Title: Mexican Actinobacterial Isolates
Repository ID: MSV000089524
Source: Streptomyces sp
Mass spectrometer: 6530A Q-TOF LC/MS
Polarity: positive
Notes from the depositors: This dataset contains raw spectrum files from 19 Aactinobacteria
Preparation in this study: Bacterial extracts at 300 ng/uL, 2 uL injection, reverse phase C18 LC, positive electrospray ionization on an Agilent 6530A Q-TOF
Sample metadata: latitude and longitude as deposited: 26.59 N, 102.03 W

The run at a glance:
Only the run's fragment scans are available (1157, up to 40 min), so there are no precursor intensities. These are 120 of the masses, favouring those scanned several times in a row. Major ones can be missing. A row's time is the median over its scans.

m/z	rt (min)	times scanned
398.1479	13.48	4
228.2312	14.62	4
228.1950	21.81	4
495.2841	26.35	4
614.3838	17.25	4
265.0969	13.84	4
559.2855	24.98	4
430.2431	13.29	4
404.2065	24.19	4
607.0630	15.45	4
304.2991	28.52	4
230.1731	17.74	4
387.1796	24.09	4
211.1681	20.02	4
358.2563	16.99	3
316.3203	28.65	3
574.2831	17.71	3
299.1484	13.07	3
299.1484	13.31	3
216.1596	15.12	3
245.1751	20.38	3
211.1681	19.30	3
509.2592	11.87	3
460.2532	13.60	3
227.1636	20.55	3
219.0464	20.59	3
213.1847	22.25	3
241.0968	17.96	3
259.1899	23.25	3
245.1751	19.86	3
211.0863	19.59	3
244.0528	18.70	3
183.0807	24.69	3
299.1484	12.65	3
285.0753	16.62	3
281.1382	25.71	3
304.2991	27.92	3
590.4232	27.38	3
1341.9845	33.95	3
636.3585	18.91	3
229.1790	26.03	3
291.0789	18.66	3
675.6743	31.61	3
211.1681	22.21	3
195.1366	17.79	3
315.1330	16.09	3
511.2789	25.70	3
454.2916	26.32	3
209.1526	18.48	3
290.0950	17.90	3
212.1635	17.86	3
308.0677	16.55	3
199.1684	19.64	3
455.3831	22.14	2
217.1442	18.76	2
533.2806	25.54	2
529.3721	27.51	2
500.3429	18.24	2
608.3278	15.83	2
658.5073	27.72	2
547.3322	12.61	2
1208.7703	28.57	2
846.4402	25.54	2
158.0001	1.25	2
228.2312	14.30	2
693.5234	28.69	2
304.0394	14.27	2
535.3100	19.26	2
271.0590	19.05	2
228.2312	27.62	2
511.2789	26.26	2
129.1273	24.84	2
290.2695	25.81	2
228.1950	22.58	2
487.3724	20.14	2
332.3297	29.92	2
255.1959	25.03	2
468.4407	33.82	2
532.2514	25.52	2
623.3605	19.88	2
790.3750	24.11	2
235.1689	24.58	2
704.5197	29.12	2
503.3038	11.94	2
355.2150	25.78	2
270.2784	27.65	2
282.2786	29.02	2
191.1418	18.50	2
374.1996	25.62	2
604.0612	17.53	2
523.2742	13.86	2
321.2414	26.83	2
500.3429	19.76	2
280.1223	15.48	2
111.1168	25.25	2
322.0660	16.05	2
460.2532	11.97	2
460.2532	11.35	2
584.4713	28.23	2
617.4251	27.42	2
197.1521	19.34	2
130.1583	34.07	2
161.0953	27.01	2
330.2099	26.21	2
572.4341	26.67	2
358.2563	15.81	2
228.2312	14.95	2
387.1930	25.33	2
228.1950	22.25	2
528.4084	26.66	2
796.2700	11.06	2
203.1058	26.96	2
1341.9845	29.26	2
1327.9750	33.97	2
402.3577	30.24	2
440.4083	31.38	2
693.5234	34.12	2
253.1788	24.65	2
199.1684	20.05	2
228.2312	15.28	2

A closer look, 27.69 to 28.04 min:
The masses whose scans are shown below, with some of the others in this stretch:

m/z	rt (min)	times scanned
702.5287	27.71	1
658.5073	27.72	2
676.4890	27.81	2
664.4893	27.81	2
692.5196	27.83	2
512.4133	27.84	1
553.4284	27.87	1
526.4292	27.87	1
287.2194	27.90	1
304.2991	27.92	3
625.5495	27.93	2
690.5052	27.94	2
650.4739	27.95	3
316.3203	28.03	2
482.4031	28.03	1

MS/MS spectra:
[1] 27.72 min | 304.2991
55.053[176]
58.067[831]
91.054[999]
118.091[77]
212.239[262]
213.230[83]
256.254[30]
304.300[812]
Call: [M]+ of C21H38N: Benzododecinium, CCCCCCCCCCCC[N+](C)(C)Cc1ccccc1, or an isomer much like it. Likely class: Benzene and substituted derivatives.
Peaks:
  m/z 304.300 C21H38N+ (precursor)
  m/z 212.239 C14H30N+
  m/z 91.054 C7H7+
  m/z 58.067 C3H8N+
  m/z 55.053 C4H7+

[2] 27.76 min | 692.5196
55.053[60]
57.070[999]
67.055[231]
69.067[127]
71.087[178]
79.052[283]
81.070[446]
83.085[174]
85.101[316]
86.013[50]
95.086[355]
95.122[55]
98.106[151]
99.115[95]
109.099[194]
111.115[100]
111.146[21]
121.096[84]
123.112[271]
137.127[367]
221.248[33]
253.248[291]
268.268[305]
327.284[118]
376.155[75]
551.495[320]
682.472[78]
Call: [M+H]+ of PE 32:0, C37H74NO8P (rule-based lipid annotation). Sum composition; the individual chains are not resolved.
Peaks:
  m/z 109.099 C8H13+
  m/z 99.115 C7H15+
  m/z 95.086 C7H11+
  m/z 85.101 C6H13+
  m/z 83.085 C6H11+
  m/z 81.070 C6H9+
  m/z 71.087 C5H11+
  m/z 67.055 C5H7+
  m/z 57.070 C4H9+
  m/z 55.053 C4H7+

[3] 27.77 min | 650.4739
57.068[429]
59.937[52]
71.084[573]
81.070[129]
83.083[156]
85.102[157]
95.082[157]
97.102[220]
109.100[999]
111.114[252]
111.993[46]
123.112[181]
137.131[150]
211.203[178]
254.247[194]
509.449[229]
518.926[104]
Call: Ion C34H69NO8P+, likely [M+H]+ of C34H68NO8P; structure open. A better scan would help confirm this.
Peaks:
  m/z 254.247 C16H32NO+
  m/z 211.203 C14H27O+
  m/z 137.131 C10H17+
  m/z 109.100 C8H13+
  m/z 97.102 C7H13+
  m/z 85.102 C6H13+
  m/z 81.070 C6H9+
  m/z 71.084 C5H11+
  m/z 57.068 C4H9+

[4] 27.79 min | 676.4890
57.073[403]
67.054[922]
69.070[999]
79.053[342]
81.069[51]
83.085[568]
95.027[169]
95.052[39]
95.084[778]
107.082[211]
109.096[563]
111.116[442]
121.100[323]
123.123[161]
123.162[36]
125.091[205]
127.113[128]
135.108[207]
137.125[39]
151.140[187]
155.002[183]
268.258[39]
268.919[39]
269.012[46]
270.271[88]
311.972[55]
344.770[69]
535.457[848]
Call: Best ion formula, uncertain: C36H71NO8P+. Likely class: Glycerophospholipids.
Peaks:
  m/z 127.113 C8H15O+
  m/z 121.100 C9H13+
  m/z 111.116 C8H15+
  m/z 95.084 C7H11+
  m/z 83.085 C6H11+
  m/z 81.069 C6H9+
  m/z 79.053 C6H7+
  m/z 69.070 C5H9+
  m/z 67.054 C5H7+

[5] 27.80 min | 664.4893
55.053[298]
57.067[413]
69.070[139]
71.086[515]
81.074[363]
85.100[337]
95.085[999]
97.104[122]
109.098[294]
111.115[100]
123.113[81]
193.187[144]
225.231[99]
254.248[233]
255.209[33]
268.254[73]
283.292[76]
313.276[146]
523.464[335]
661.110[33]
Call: [M+H]+ of PE 30:0, C35H70NO8P (rule-based lipid annotation). Sum composition; the individual chains are not resolved.
Peaks:
  m/z 254.248 C16H32NO+
  m/z 111.115 C8H15+
  m/z 95.085 C7H11+
  m/z 85.100 C6H13+
  m/z 71.086 C5H11+
  m/z 69.070 C5H9+
  m/z 55.053 C4H7+

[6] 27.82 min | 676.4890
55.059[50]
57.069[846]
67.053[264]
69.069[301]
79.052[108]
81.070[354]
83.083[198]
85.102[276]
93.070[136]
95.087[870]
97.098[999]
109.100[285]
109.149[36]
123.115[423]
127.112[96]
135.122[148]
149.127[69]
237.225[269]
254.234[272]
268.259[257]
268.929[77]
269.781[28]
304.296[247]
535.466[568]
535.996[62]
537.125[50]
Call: phosphatidylethanolamine; PE 31:1; C36H70NO8P; [M+H]+. Only the total of carbons and double bonds is known.
Peaks:
  m/z 304.296 C21H38N+
  m/z 127.112 C8H15O+
  m/z 109.100 C8H13+
  m/z 95.087 C7H11+
  m/z 93.070 C7H9+
  m/z 85.102 C6H13+
  m/z 81.070 C6H9+
  m/z 69.069 C5H9+
  m/z 67.053 C5H7+
  m/z 57.069 C4H9+

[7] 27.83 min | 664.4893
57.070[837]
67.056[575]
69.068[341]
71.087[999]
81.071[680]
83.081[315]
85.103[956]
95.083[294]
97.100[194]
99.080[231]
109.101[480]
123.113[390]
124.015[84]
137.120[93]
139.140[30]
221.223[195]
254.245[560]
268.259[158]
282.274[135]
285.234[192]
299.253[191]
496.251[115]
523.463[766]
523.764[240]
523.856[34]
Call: phosphatidylethanolamine; PE 30:0; C35H70NO8P; [M+H]+. Sum composition; the individual chains are not resolved.
Peaks:
  m/z 254.245 C16H32NO+
  m/z 124.015 C2H7NO3P+
  m/z 109.101 C8H13+
  m/z 99.080 C6H11O+
  m/z 97.100 C7H13+
  m/z 85.103 C6H13+
  m/z 81.071 C6H9+
  m/z 71.087 C5H11+
  m/z 69.068 C5H9+
  m/z 67.056 C5H7+
  m/z 57.070 C4H9+

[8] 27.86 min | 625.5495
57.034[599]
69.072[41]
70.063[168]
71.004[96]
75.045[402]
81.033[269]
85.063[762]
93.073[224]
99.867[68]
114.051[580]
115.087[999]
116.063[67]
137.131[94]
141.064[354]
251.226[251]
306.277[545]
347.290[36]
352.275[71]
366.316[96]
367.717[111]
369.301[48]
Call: Ion C37H73N2O5+, likely [M+H]+ of C37H72N2O5; structure open. Likely class: Carboxylic acids and derivatives. A better scan would help confirm this.
Peaks:
  m/z 369.301 C22H41O4+
  m/z 306.277 C20H36NO+
  m/z 141.064 C6H9N2O2+
  m/z 137.131 C10H17+
  m/z 115.087 C5H11N2O+
  m/z 85.063 C5H9O+
  m/z 81.033 C5H5O+
  m/z 75.045 C3H7O2+
  m/z 57.034 C3H5O+
Structure candidates for C37H72N2O5 [M+H]+, most likely first:
  10% Ornithine-containing lipid, CC(C)CCCCCCCCCCCC(=O)OC(CCCCCCCCCCCC(C)C)CC(=O)NC(CCCN)C(=O)O
  3% 5-amino-2-(9-decanoyloxydocosanoylamino)pentanoic acid, CCCCCCCCCCCCCC(CCCCCCCC(=O)NC(CCCN)C(=O)O)OC(=O)CCCCCCCCC
  3% CCCCCCCCCCCCCCCC(=O)OC(CCCCCCCC)CCCCCCC(=O)NC(CCCN)C(=O)O
  84% something else

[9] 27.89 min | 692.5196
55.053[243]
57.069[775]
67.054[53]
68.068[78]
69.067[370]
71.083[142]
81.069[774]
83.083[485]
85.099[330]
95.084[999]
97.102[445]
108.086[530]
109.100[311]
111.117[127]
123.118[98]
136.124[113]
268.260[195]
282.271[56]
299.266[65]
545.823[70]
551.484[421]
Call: Probably PE 32:0, C37H74NO8P, as [M+H]+.
Peaks:
  m/z 551.484 C31H68O5P+
  m/z 268.260 C17H34NO+
  m/z 123.118 C9H15+
  m/z 111.117 C8H15+
  m/z 109.100 C8H13+
  m/z 97.102 C7H13+
  m/z 95.084 C7H11+
  m/z 81.069 C6H9+
  m/z 67.054 C5H7+
  m/z 57.069 C4H9+
  m/z 55.053 C4H7+

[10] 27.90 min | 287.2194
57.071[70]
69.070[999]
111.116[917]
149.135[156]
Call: [M+H]+ of C16H30O4; probably 2,2,4-Trimethyl-1,3-pentadienol diisobutyrate, CC(C)C(=O)OCC(C)(C)C(OC(=O)C(C)C)C(C)C or a near isomer.
Peaks:
  m/z 111.116 C8H15+
  m/z 69.070 C5H9+
  m/z 57.071 C4H9+
Structure candidates for C16H30O4 [M+H]+, most likely first:
  30% 2,2,4-Trimethyl-1,3-pentadienol diisobutyrate, CC(C)C(=O)OCC(C)(C)C(OC(=O)C(C)C)C(C)C
  70% something else

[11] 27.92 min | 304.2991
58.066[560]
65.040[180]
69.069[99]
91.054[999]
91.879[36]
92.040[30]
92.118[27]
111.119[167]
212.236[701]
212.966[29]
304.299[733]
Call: [M]+ of C21H38N: Benzododecinium, CCCCCCCCCCCC[N+](C)(C)Cc1ccccc1, or an isomer much like it. Likely class: Benzene and substituted derivatives.
Peaks:
  m/z 304.299 C21H38N+ (precursor)
  m/z 212.236 C14H30N+
  m/z 91.054 C7H7+
  m/z 69.069 C5H9+
  m/z 65.040 C5H5+
  m/z 58.066 C3H8N+

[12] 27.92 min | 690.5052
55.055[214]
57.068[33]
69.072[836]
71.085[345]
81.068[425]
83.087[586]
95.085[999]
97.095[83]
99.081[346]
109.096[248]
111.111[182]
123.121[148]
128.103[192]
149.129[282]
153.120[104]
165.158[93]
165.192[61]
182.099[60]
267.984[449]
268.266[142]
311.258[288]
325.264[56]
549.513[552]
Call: Best ion formula, uncertain: C37H73NO8P+. Likely class: Glycerophospholipids.
Peaks:
  m/z 311.258 C19H35O3+
  m/z 268.266 C17H34NO+
  m/z 99.081 C6H11O+
  m/z 95.085 C7H11+
  m/z 83.087 C6H11+
  m/z 71.085 C5H11+
  m/z 55.055 C4H7+

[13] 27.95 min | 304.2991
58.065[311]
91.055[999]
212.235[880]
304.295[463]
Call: [M]+ of C21H38N: Benzododecinium, CCCCCCCCCCCC[N+](C)(C)Cc1ccccc1, or an isomer much like it. Likely class: Benzene and substituted derivatives.
Peaks:
  m/z 212.235 C14H30N+
  m/z 91.055 C7H7+
  m/z 58.065 C3H8N+

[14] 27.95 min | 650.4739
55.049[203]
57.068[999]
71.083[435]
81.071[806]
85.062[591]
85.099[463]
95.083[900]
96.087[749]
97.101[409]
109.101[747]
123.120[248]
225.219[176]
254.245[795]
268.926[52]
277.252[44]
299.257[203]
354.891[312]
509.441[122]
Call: Best ion formula, uncertain: C34H69NO8P+.
Peaks:
  m/z 299.257 C18H35O3+
  m/z 277.252 C19H33O+
  m/z 254.245 C16H32NO+
  m/z 225.219 C15H29O+
  m/z 109.101 C8H13+
  m/z 97.101 C7H13+
  m/z 85.099 C6H13+
  m/z 81.071 C6H9+
  m/z 57.068 C4H9+

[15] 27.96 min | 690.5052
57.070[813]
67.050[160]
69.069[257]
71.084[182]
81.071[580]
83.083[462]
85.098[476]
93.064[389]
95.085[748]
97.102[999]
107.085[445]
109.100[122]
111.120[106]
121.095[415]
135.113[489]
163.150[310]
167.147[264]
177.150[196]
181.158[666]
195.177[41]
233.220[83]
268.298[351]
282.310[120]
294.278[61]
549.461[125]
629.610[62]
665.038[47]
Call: Ion formula C37H73NO8P+; adduct and structure open. Likely class: Glycerophospholipids.
Peaks:
  m/z 549.461 C31H66O5P+
  m/z 294.278 C19H36NO+
  m/z 268.298 C18H38N+
  m/z 181.158 C12H21O+
  m/z 177.150 C9H21O3+
  m/z 109.100 C8H13+
  m/z 107.085 C8H11+
  m/z 97.102 C7H13+
  m/z 95.085 C7H11+
  m/z 81.071 C6H9+
  m/z 71.084 C5H11+
  m/z 69.069 C5H9+
  m/z 57.070 C4H9+

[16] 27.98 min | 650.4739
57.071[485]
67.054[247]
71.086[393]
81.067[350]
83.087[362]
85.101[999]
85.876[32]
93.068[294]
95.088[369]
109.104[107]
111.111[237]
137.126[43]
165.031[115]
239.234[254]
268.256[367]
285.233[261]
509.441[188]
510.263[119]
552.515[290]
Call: Best ion formula, uncertain: C34H69NO8P+. Likely class: Glycerophospholipids.
Peaks:
  m/z 239.234 C16H31O+
  m/z 165.031 C5H10O4P+
  m/z 93.068 C7H9+
  m/z 85.101 C6H13+
  m/z 83.087 C6H11+
  m/z 71.086 C5H11+
  m/z 67.054 C5H7+
  m/z 57.071 C4H9+

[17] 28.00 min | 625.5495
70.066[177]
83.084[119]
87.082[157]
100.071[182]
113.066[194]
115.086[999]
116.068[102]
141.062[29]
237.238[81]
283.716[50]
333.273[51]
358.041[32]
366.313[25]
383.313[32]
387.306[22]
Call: Ion C37H73N2O5+, likely [M+H]+ of C37H72N2O5; structure open. Likely class: Carboxylic acids and derivatives. A better scan would help confirm this.
Peaks:
  m/z 333.273 C17H37N2O4+
  m/z 115.086 C5H11N2O+
  m/z 83.084 C6H11+
  m/z 70.066 C4H8N+
Structure candidates for C37H72N2O5 [M+H]+, most likely first:
  12% Ornithine-containing lipid, CC(C)CCCCCCCCCCCC(=O)OC(CCCCCCCCCCCC(C)C)CC(=O)NC(CCCN)C(=O)O
  3% 5-amino-2-(9-decanoyloxydocosanoylamino)pentanoic acid, CCCCCCCCCCCCCC(CCCCCCCC(=O)NC(CCCN)C(=O)O)OC(=O)CCCCCCCCC
  3% CCCCCCCCCCCCCCCC(=O)OC(CCCCCCCC)CCCCCCC(=O)NC(CCCN)C(=O)O
  82% something else

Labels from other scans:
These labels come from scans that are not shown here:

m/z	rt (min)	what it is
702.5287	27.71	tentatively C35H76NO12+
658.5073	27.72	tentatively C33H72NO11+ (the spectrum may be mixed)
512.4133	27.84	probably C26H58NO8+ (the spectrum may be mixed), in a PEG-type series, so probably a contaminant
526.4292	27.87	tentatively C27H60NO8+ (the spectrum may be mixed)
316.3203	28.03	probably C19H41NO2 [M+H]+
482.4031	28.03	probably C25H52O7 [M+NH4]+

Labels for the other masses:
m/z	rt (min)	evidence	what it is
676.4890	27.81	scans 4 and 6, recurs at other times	PE 31:1, C36H70NO8P [M+H]+ (perhaps background, or a peak's tail)
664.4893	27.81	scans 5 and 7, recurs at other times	PE 30:0, C35H70NO8P [M+H]+ (perhaps background, or a peak's tail)
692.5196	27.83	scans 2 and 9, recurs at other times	PE 32:0, C37H74NO8P [M+H]+ (perhaps background, or a peak's tail)
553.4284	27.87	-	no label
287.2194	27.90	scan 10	likely 2,2,4-Trimethyl-1,3-pentadienol diisobutyrate or an isomer, C16H30O4 [M+H]+, usually a lab contaminant
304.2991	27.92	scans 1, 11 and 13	Benzododecinium or an isomer, C21H38N [M]+, usually a lab contaminant
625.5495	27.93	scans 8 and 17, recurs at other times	probably C37H72N2O5 [M+H]+ (perhaps background, or a peak's tail)
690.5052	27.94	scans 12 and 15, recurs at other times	tentatively C37H73NO8P+ (perhaps background, or a peak's tail)
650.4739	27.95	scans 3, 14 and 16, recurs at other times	probably C34H68NO8P [M+H]+ (perhaps background, or a peak's tail)